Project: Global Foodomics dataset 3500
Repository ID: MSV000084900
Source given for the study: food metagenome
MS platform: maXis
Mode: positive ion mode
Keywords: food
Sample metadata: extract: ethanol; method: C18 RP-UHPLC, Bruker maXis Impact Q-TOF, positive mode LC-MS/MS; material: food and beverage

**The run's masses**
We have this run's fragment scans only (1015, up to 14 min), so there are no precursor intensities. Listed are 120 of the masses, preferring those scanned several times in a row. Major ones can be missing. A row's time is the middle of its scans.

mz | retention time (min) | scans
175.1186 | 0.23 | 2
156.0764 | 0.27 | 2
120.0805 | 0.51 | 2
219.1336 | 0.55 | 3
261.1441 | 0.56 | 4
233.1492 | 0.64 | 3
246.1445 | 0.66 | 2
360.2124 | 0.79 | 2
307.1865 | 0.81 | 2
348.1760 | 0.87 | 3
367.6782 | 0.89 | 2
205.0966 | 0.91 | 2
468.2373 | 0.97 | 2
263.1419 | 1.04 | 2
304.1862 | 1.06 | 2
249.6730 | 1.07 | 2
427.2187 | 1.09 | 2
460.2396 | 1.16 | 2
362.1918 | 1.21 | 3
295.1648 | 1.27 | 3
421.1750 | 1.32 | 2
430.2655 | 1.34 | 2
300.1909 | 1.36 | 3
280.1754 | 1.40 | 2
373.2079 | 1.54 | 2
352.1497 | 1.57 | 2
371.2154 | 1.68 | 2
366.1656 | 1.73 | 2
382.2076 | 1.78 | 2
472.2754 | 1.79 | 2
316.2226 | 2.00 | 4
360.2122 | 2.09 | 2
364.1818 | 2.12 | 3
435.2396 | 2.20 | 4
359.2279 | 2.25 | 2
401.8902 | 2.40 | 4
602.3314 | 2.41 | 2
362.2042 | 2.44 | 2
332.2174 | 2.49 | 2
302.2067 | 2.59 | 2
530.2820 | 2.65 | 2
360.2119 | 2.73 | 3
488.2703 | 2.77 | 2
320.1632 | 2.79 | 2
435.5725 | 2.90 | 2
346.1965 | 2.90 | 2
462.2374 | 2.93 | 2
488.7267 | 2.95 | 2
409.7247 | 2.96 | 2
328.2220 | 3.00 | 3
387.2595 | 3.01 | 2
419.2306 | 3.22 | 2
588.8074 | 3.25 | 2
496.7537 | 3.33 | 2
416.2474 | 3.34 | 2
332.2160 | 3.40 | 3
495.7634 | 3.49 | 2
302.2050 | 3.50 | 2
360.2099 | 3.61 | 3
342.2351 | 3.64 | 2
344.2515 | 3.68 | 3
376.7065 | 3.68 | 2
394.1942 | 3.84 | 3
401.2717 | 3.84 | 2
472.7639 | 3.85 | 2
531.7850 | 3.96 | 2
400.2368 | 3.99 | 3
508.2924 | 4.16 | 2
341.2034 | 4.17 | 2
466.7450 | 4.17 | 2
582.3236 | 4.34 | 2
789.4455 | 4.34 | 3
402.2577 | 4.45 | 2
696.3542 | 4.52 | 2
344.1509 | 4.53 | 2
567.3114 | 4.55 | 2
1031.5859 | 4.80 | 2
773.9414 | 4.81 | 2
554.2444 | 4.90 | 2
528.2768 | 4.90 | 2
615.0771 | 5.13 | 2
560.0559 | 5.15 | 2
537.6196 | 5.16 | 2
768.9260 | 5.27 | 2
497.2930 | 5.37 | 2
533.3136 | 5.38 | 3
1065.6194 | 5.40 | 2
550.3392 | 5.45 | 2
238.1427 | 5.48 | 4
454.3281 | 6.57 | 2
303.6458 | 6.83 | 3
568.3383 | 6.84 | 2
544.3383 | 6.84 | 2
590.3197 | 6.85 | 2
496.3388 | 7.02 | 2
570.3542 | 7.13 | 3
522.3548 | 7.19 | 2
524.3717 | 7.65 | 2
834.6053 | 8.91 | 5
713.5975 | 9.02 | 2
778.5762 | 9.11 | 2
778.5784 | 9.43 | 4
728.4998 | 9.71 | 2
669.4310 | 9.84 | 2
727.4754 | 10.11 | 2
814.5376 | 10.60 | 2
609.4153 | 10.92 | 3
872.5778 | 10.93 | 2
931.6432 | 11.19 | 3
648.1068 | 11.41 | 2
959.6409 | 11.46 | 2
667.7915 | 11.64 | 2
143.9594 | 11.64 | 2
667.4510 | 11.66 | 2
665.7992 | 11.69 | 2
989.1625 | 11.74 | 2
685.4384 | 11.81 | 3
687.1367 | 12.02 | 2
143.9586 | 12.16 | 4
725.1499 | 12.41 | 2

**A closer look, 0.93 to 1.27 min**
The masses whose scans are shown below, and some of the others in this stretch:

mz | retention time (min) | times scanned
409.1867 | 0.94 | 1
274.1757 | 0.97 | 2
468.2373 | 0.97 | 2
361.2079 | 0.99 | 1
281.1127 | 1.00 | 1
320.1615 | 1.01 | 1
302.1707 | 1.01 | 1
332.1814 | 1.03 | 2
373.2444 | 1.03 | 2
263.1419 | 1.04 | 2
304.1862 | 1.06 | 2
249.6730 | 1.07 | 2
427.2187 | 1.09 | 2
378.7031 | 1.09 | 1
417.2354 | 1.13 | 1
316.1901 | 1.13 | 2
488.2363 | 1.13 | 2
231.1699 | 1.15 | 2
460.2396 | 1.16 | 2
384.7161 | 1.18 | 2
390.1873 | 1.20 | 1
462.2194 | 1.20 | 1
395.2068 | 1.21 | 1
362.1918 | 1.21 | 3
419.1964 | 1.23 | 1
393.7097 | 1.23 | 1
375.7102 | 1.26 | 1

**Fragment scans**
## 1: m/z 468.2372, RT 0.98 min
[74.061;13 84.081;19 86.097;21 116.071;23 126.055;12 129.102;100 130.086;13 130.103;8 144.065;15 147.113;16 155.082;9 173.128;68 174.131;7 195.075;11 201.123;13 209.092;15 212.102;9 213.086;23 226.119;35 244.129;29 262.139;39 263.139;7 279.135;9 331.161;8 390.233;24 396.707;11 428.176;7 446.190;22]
Low-mass fragments fit 144.065 C6H10NO3+, 126.055 C6H8NO2+, 116.071 C5H10NO2+, 86.097 C5H12N+, 84.081 C5H10N+. Possible markers: 86.097 (leucine or isoleucine immonium), 84.081 (lysine or pipecolate immonium). No confident formula. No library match.

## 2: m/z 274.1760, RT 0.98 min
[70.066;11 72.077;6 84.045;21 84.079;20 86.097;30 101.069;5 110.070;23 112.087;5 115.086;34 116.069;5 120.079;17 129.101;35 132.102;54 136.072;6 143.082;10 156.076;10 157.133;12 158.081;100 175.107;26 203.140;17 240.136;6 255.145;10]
Ion C12H24N3O4+, likely [M+H]+ of C12H23N3O4; structure open. Confidence 0.95.
Fragment ions:
- 84.045: C4H6NO+ loss of C8H18N2O3
- 86.097: C5H12N+ loss of C7H12N2O4
- 110.070: C5H8N3+ loss of C7H16O4
- 112.087: C5H10N3+ loss of C7H14O4
- 115.086: C5H11N2O+ loss of C7H13NO3
- 132.102: C6H14NO2+ loss of C6H10N2O2
- 143.082: C6H11N2O2+ loss of C6H13NO2
- 156.076: C6H10N3O2+ loss of C6H14O2
- 157.133: C8H17N2O+ loss of C4H7NO3
- 158.081: C7H12NO3+ loss of C5H12N2O
- 175.107: C7H15N2O3+ loss of C5H9NO
- 203.140: C12H17N3+•

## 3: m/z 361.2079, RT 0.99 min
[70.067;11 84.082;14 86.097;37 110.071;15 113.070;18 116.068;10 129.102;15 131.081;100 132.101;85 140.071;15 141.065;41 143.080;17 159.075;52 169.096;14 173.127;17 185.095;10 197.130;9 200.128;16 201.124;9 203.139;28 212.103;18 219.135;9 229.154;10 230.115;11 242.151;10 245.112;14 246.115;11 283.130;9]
Tentative composition C15H29N4O6+. Confidence 0.52.
Fragment ions:
- 110.071: C5H8N3+
- 113.070: C5H9N2O+
- 131.081: C5H11N2O2+
- 132.101: C6H14NO2+
- 140.071: C7H10NO2+
- 141.065: C6H9N2O2+
- 159.075: C6H11N2O3+
- 169.096: C8H13N2O2+ loss of C7H16N2O4
- 173.127: C8H17N2O2+ loss of C7H12N2O4
- 185.095: C13H13O+
- 200.128: C10H18NO3+ loss of C5H11N3O3
- 201.124: C9H17N2O3+ loss of C6H12N2O3
- 203.139: C9H19N2O3+ loss of C6H10N2O3
- 212.103: C9H14N3O3+ loss of C6H15NO3
- 229.154: C11H21N2O3+ loss of C4H8N2O3
- 245.112: C10H17N2O5+ loss of C5H12N2O
- 283.130: C13H19N2O5+

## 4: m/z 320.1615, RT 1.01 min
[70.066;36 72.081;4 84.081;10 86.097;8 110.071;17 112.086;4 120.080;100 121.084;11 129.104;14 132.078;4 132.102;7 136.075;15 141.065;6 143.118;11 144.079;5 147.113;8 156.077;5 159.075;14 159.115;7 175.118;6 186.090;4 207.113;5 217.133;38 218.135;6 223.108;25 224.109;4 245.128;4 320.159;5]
[M+H]+ of C16H21N3O4; probably Pro-Phe-Gly, O=C(O)CNC(=O)C(Cc1ccccc1)NC(=O)C1CCCN1 or a near isomer. Confidence 0.70.
Fragment ions:
- 72.081: C4H10N+
- 84.081: C5H10N+
- 86.097: C5H12N+
- 110.071: C5H8N3+
- 112.086: C5H10N3+
- 132.102: C6H14NO2+ loss of C10H8N2O2
- 136.075: C8H10NO+ loss of C8H12N2O3
- 141.065: C6H9N2O2+ loss of C10H13NO2
- 143.118: C7H15N2O+ loss of C9H7NO3
- 147.113: C6H15N2O2+ loss of C10H7NO2
- 159.075: C6H11N2O3+ loss of C10H11NO
- 186.090: C12H12NO+ loss of C4H10N2O3
- 207.113: C11H15N2O2+ loss of C5H7NO2
- 217.133: C13H17N2O+ loss of C3H5NO3
- 223.108: C11H15N2O3+ loss of C5H7NO
- 245.128: C14H17N2O2+ loss of C2H5NO2
- 320.159: precursor

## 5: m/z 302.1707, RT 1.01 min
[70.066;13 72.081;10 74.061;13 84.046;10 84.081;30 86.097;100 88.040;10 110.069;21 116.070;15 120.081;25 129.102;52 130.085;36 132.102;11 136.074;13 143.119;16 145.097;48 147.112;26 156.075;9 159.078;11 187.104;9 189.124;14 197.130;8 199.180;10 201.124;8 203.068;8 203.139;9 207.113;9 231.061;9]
Tentative composition C13H24N3O5+. Confidence 0.54.
Fragment ions:
- 70.066: C4H8N+
- 72.081: C4H10N+
- 84.081: C5H10N+
- 88.040: C3H6NO2+
- 116.070: C5H10NO2+ loss of C8H14N2O3
- 130.085: C6H12NO2+ loss of C7H12N2O3
- 132.102: C6H14NO2+ loss of C7H10N2O3
- 136.074: C8H10NO+ loss of C5H14N2O4
- 145.097: C6H13N2O2+ loss of C7H11NO3
- 147.112: C6H15N2O2+ loss of C7H9NO3
- 159.078: C9H9N3+•
- 189.124: C11H15N3+•
- 199.180: C11H23N2O+ loss of C2HNO4
- 201.124: C9H17N2O3+ loss of C4H7NO2
- 203.139: C9H19N2O3+ loss of C4H5NO2
- 207.113: C11H15N2O2+

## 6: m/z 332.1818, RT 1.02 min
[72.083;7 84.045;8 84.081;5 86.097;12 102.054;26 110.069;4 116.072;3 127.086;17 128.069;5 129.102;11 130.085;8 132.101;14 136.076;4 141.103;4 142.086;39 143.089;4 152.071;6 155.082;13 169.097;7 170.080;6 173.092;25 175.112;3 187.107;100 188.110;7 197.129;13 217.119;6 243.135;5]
Ion C14H26N3O6+, likely [M+H]+ of C14H25N3O6; structure open. Confidence 0.97.
Fragment ions:
- 84.045: C4H6NO+
- 84.081: C5H10N+
- 102.054: C4H8NO2+
- 127.086: C6H11N2O+
- 130.085: C6H12NO2+
- 132.101: C6H14NO2+
- 142.086: C7H12NO2+ loss of C7H14N2O4
- 152.071: C8H10NO2+ loss of C6H16N2O4
- 155.082: C7H11N2O2+ loss of C7H15NO4
- 169.097: C8H13N2O2+ loss of C6H13NO4
- 170.080: C8H12NO3+ loss of C6H14N2O3
- 173.092: C7H13N2O3+ loss of C7H13NO3
- 187.107: C8H15N2O3+ loss of C6H11NO3
- 197.129: C10H17N2O2+ loss of C4H9NO4
- 217.119: C9H17N2O4+ loss of C5H9NO2
Candidates for C14H25N3O6 [M+H]+, with the chance of each:
- Glu-Ala-Ile, CCC(C)C(NC(=O)C(C)NC(=O)C(N)CCC(=O)O)C(=O)O: 8%
- Glu-Ala-Leu, CC(C)CC(NC(=O)C(C)NC(=O)C(N)CCC(=O)O)C(=O)O: 3%
- not listed: 89%

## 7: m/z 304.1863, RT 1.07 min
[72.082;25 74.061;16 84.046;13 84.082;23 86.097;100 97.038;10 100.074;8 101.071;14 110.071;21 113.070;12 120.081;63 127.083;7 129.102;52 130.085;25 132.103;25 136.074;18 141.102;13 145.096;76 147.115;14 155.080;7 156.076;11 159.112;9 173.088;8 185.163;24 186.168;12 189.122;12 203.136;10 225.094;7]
Ion C13H26N3O5+, likely [M+H]+ of C13H25N3O5; structure open. Confidence 0.94.
Fragment ions:
- 74.061: C3H8NO+
- 84.082: C5H10N+
- 86.097: C5H12N+
- 101.071: C4H9N2O+
- 110.071: C5H8N3+ loss of C8H18O5
- 113.070: C5H9N2O+ loss of C8H17NO4
- 141.102: C7H13N2O+ loss of C6H13NO4
- 145.096: C6H13N2O2+ loss of C7H13NO3
- 156.076: C6H10N3O2+ loss of C7H16O3
- 159.112: C7H15N2O2+ loss of C6H11NO3
- 189.122: C8H17N2O3+ loss of C5H9NO2
Candidates for C13H25N3O5 [M+H]+, with the chance of each:
- Thr-Ala-Leu, CC(C)CC(NC(=O)C(C)NC(=O)C(N)C(C)O)C(=O)O: 7%
- Thr-Ala-Ile, CCC(C)C(NC(=O)C(C)NC(=O)C(N)C(C)O)C(=O)O: 6%
- not listed: 87%

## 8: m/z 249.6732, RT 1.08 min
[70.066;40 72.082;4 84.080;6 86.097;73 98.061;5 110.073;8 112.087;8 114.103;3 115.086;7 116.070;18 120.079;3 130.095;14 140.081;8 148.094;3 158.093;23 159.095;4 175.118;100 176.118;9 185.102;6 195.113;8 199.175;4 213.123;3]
No confident formula. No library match.

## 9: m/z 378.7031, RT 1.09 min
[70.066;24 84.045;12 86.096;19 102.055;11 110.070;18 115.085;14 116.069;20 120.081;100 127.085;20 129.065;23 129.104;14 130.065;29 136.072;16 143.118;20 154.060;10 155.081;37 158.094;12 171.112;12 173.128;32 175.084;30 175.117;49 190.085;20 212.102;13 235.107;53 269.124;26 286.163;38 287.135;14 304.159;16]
Low-mass fragments fit 154.060 C6H8N3O2+, 130.065 C9H8N+, 129.065 C5H9N2O2+, 102.055 C4H8NO2+, 86.096 C5H12N+. Possible markers: 130.065 (indole methylene), 86.096 (leucine or isoleucine immonium). No confident formula. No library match.

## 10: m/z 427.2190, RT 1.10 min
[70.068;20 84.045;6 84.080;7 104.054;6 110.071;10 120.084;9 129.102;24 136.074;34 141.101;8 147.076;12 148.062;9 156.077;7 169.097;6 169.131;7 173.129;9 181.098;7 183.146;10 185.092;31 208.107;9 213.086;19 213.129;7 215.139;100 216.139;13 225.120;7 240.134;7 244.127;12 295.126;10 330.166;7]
Ion C19H31N4O7+, likely [M+H]+ of C19H30N4O7; structure open. Confidence 0.94.
Fragment ions:
- 84.045: C4H6NO+
- 84.080: C5H10N+
- 110.071: C5H8N3+
- 136.074: C8H10NO+
- 147.076: C5H11N2O3+
- 156.077: C6H10N3O2+
- 169.097: C8H13N2O2+
- 185.092: C8H13N2O3+
- 208.107: C10H14N3O2+
- 213.086: C9H13N2O4+
- 215.139: C10H19N2O3+
- 216.139: C14H18NO+
- 240.134: C11H18N3O3+ loss of C8H13NO4
- 244.127: C10H18N3O4+ loss of C9H13NO3
- 295.126: C14H19N2O5+ loss of C5H12N2O2
- 330.166: C14H24N3O6+ loss of C5H7NO
Candidates for C19H30N4O7 [M+H]+, with the chance of each:
- CC(C)C(NC(=O)C1CCCN1C(=O)C(CC(=O)O)NC(=O)C1CCCN1)C(=O)O (in silico): 16%
- not listed: 84%

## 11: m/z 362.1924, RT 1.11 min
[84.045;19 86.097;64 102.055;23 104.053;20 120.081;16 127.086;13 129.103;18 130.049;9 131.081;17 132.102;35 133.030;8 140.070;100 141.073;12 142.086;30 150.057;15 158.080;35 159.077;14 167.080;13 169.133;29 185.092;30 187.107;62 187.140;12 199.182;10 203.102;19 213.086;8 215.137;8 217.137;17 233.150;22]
Ion C15H28N3O7+, likely [M+H]+ of C15H27N3O7; structure open. Confidence 0.96.
Fragment ions:
- 84.045: C4H6NO+
- 86.097: C5H12N+
- 102.055: C4H8NO2+
- 127.086: C6H11N2O+
- 130.049: C5H8NO3+
- 131.081: C5H11N2O2+
- 132.102: C6H14NO2+
- 140.070: C7H10NO2+
- 142.086: C7H12NO2+
- 158.080: C7H12NO3+
- 169.133: C9H17N2O+ loss of C6H11NO6
- 185.092: C8H13N2O3+ loss of C7H15NO4
- 187.107: C8H15N2O3+ loss of C7H13NO4
- 203.102: C8H15N2O4+ loss of C7H13NO3
- 213.086: C9H13N2O4+ loss of C6H15NO3
- 215.137: C10H19N2O3+ loss of C5H9NO4
- 233.150: C10H21N2O4+ loss of C5H7NO3

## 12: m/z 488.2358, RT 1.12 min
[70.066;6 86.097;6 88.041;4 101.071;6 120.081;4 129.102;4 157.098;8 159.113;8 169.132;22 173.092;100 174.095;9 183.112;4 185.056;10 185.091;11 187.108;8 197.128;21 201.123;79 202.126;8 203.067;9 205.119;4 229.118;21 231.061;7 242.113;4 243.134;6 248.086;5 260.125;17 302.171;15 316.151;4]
Low-mass fragments fit 101.071 C4H9N2O+, 86.097 C5H12N+, 70.066 C4H8N+. No confident formula. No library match.

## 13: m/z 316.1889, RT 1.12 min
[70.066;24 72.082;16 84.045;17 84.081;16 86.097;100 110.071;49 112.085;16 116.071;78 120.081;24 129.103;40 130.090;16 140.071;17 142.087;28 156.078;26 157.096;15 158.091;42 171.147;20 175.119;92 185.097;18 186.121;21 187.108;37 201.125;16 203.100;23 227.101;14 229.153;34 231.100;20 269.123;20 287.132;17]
Low-mass fragments fit 142.087 C7H12NO2+, 140.071 C7H10NO2+, 116.071 C5H10NO2+, 86.097 C5H12N+, 84.081 C5H10N+, 84.045 C4H6NO+. Possible markers: 86.097 (leucine or isoleucine immonium), 84.081 (lysine or pipecolate immonium), 84.045 (glutamate or glutamine fragment). Ranked ion formulas (unconfirmed): C19H26NO3+ 0.30. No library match.

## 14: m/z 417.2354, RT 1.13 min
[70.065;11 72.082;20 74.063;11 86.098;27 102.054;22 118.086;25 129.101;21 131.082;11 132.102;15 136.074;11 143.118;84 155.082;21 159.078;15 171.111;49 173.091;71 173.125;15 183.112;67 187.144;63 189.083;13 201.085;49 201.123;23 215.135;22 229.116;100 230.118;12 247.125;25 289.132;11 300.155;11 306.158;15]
Low-mass fragments fit 173.091 C7H13N2O3+, 143.118 C7H15N2O+, 132.102 C6H14NO2+, 118.086 C5H12NO2+, 70.065 C4H8N+. No confident formula. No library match.

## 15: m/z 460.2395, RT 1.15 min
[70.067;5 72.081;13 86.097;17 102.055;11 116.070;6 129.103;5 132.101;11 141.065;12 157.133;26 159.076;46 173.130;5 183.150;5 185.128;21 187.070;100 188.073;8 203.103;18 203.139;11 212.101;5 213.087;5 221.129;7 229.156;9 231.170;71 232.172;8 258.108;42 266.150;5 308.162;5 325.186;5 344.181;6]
Ion C19H34N5O8+, likely [M+H]+ of C19H33N5O8; structure open. Confidence 0.81.
Fragment ions:
- 72.081: C4H10N+
- 86.097: C5H12N+
- 102.055: C4H8NO2+
- 116.070: C5H10NO2+
- 132.101: C6H14NO2+
- 141.065: C6H9N2O2+
- 157.133: C8H17N2O+
- 159.076: C6H11N2O3+
- 183.150: C10H19N2O+
- 185.128: C9H17N2O2+
- 187.070: C7H11N2O4+
- 203.103: C8H15N2O4+
- 203.139: C9H19N2O3+
- 213.087: C9H13N2O4+
- 221.129: C12H17N2O2+
- 231.170: C11H23N2O3+
- 258.108: C10H16N3O5+
- 266.150: C13H20N3O3+ loss of C6H14N2O5
- 344.181: C15H26N3O6+ loss of C4H8N2O2

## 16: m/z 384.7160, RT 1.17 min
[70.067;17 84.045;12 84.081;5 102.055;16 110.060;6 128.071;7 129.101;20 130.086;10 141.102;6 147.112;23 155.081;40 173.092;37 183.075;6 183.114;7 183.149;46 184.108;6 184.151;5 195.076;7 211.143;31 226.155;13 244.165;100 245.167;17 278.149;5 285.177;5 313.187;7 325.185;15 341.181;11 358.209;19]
Low-mass fragments fit 147.112 C6H15N2O2+, 128.071 C6H10NO2+, 110.060 C6H8NO+, 102.055 C4H8NO2+, 84.081 C5H10N+, 84.045 C4H6NO+. No confident formula. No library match.

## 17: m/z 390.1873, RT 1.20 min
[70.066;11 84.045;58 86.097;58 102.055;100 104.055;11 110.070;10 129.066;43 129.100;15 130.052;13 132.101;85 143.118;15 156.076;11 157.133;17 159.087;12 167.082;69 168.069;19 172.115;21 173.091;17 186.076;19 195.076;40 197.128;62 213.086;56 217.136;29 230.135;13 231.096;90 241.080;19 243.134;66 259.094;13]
Tentatively Glu-Glu-Ile, CCC(C)C(NC(=O)C(CCC(=O)O)NC(=O)C(N)CCC(=O)O)C(=O)O or a related isomer (C16H27N3O8, [M+H]+). Confidence 0.51.
Fragment ions:
- 86.097: C5H12N+
- 102.055: C4H8NO2+
- 110.070: C5H8N3+
- 129.066: C5H9N2O2+
- 130.052: C8H6N2+•
- 132.101: C6H14NO2+
- 143.118: C7H15N2O+
- 156.076: C6H10N3O2+
- 157.133: C8H17N2O+
- 167.082: C8H11N2O2+
- 173.091: C7H13N2O3+
- 186.076: C8H12NO4+
- 195.076: C9H11N2O3+ loss of C7H17NO5
- 197.128: C10H17N2O2+ loss of C6H11NO6
- 213.086: C9H13N2O4+ loss of C7H15NO4
- 231.096: C9H15N2O5+ loss of C7H13NO3
- 241.080: C10H13N2O5+ loss of C6H15NO3
- 243.134: C11H19N2O4+ loss of C5H9NO4

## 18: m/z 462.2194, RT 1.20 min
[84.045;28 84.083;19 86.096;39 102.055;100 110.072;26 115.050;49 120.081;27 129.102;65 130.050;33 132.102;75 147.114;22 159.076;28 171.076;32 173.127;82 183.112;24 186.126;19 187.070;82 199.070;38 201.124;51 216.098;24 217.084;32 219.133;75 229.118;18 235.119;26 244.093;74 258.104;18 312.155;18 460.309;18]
Low-mass fragments fit 130.050 C5H8NO3+, 102.055 C4H8NO2+, 86.096 C5H12N+, 84.045 C4H6NO+. Possible markers: 86.096 (leucine or isoleucine immonium), 84.045 (glutamate or glutamine fragment). No confident formula. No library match.

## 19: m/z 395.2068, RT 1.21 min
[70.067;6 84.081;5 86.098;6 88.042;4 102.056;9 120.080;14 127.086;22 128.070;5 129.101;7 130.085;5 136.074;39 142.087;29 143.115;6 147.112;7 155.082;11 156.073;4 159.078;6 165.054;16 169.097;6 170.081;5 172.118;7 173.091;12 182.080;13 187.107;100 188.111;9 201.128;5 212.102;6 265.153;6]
Low-mass fragments fit 173.091 C7H13N2O3+, 172.118 C6H14N5O+, 147.112 C6H15N2O2+, 142.087 C7H12NO2+. Ranked ion formulas (unconfirmed): C22H27N4O3+ 0.31. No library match.

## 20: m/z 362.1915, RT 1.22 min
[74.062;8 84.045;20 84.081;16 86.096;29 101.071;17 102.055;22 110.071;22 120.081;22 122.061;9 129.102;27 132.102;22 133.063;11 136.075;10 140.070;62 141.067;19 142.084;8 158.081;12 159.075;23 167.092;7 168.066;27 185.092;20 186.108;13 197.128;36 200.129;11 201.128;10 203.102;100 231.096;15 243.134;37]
Ion C15H28N3O7+, likely [M+H]+ of C15H27N3O7; structure open. Confidence 0.94.
Fragment ions:
- 84.081: C5H10N+
- 86.096: C5H12N+
- 101.071: C4H9N2O+
- 102.055: C4H8NO2+
- 110.071: C5H8N3+
- 122.061: C7H8NO+
- 132.102: C6H14NO2+
- 133.063: C7H7N3+•
- 136.075: C8H10NO+
- 140.070: C7H10NO2+
- 158.081: C7H12NO3+
- 159.075: C6H11N2O3+
- 167.092: C6H15O5+ loss of C9H13N3O2
- 185.092: C8H13N2O3+ loss of C7H15NO4
- 197.128: C10H17N2O2+ loss of C5H11NO5
- 200.129: C13H16N2+•
- 201.128: C14H17O+
- 203.102: C8H15N2O4+ loss of C7H13NO3
- 231.096: C9H15N2O5+ loss of C6H13NO2
- 243.134: C11H19N2O4+ loss of C4H9NO3
Candidates for C15H27N3O7 [M+H]+, with the chance of each:
- Thr-Glu-Leu, CC(C)CC(NC(=O)C(CCC(=O)O)NC(=O)C(N)C(C)O)C(=O)O: 16%
- Thr-Glu-Ile, CCC(C)C(NC(=O)C(CCC(=O)O)NC(=O)C(N)C(C)O)C(=O)O: 14%
- not listed: 70%

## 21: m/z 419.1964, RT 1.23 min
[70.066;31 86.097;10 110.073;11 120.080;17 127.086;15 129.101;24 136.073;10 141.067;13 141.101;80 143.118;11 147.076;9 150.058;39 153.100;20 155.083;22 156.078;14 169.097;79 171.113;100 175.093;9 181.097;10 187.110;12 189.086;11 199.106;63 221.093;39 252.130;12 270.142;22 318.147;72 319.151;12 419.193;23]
Low-mass fragments fit 143.118 C7H15N2O+, 86.097 C5H12N+, 70.066 C4H8N+. Possible markers: 70.066 (proline immonium). No confident formula. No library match.

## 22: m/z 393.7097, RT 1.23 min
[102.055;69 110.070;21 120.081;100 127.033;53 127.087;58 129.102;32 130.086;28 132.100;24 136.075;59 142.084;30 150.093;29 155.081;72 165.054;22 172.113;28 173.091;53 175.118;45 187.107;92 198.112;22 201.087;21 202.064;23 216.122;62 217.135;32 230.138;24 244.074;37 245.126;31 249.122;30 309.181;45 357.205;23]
Low-mass fragments fit 173.091 C7H13N2O3+, 127.087 C6H11N2O+, 110.070 C5H8N3+, 102.055 C4H8NO2+. Possible markers: 110.070 (histidine immonium). No confident formula. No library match.

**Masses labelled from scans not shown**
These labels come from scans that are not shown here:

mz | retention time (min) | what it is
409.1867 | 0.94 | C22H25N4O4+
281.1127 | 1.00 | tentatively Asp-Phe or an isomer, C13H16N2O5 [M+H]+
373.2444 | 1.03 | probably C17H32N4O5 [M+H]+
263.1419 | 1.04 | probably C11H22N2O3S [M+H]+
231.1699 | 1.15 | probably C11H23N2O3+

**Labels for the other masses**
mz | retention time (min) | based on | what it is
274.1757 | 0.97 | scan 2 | probably C12H23N3O4 [M+H]+
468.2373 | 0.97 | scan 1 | unlabelled
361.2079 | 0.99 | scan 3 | tentatively C15H29N4O6+
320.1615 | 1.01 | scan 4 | likely Pro-Phe-Gly or an isomer, C16H21N3O4 [M+H]+
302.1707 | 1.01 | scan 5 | tentatively C13H24N3O5+
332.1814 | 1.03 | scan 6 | probably C14H25N3O6 [M+H]+
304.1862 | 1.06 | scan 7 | probably C13H25N3O5 [M+H]+
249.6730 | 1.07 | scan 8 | unlabelled
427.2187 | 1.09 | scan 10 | probably C19H30N4O7 [M+H]+
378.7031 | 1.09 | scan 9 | unlabelled
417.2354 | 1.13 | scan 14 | unlabelled
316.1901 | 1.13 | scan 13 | unlabelled
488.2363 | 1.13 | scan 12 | unlabelled
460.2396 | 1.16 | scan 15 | probably C19H33N5O8 [M+H]+
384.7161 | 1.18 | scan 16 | unlabelled
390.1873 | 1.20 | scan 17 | tentatively Glu-Glu-Ile or an isomer, C16H27N3O8 [M+H]+
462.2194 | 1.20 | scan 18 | unlabelled
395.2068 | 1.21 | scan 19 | unlabelled
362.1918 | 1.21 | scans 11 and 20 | probably C15H27N3O7 [M+H]+
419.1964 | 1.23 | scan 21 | unlabelled
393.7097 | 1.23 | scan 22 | unlabelled
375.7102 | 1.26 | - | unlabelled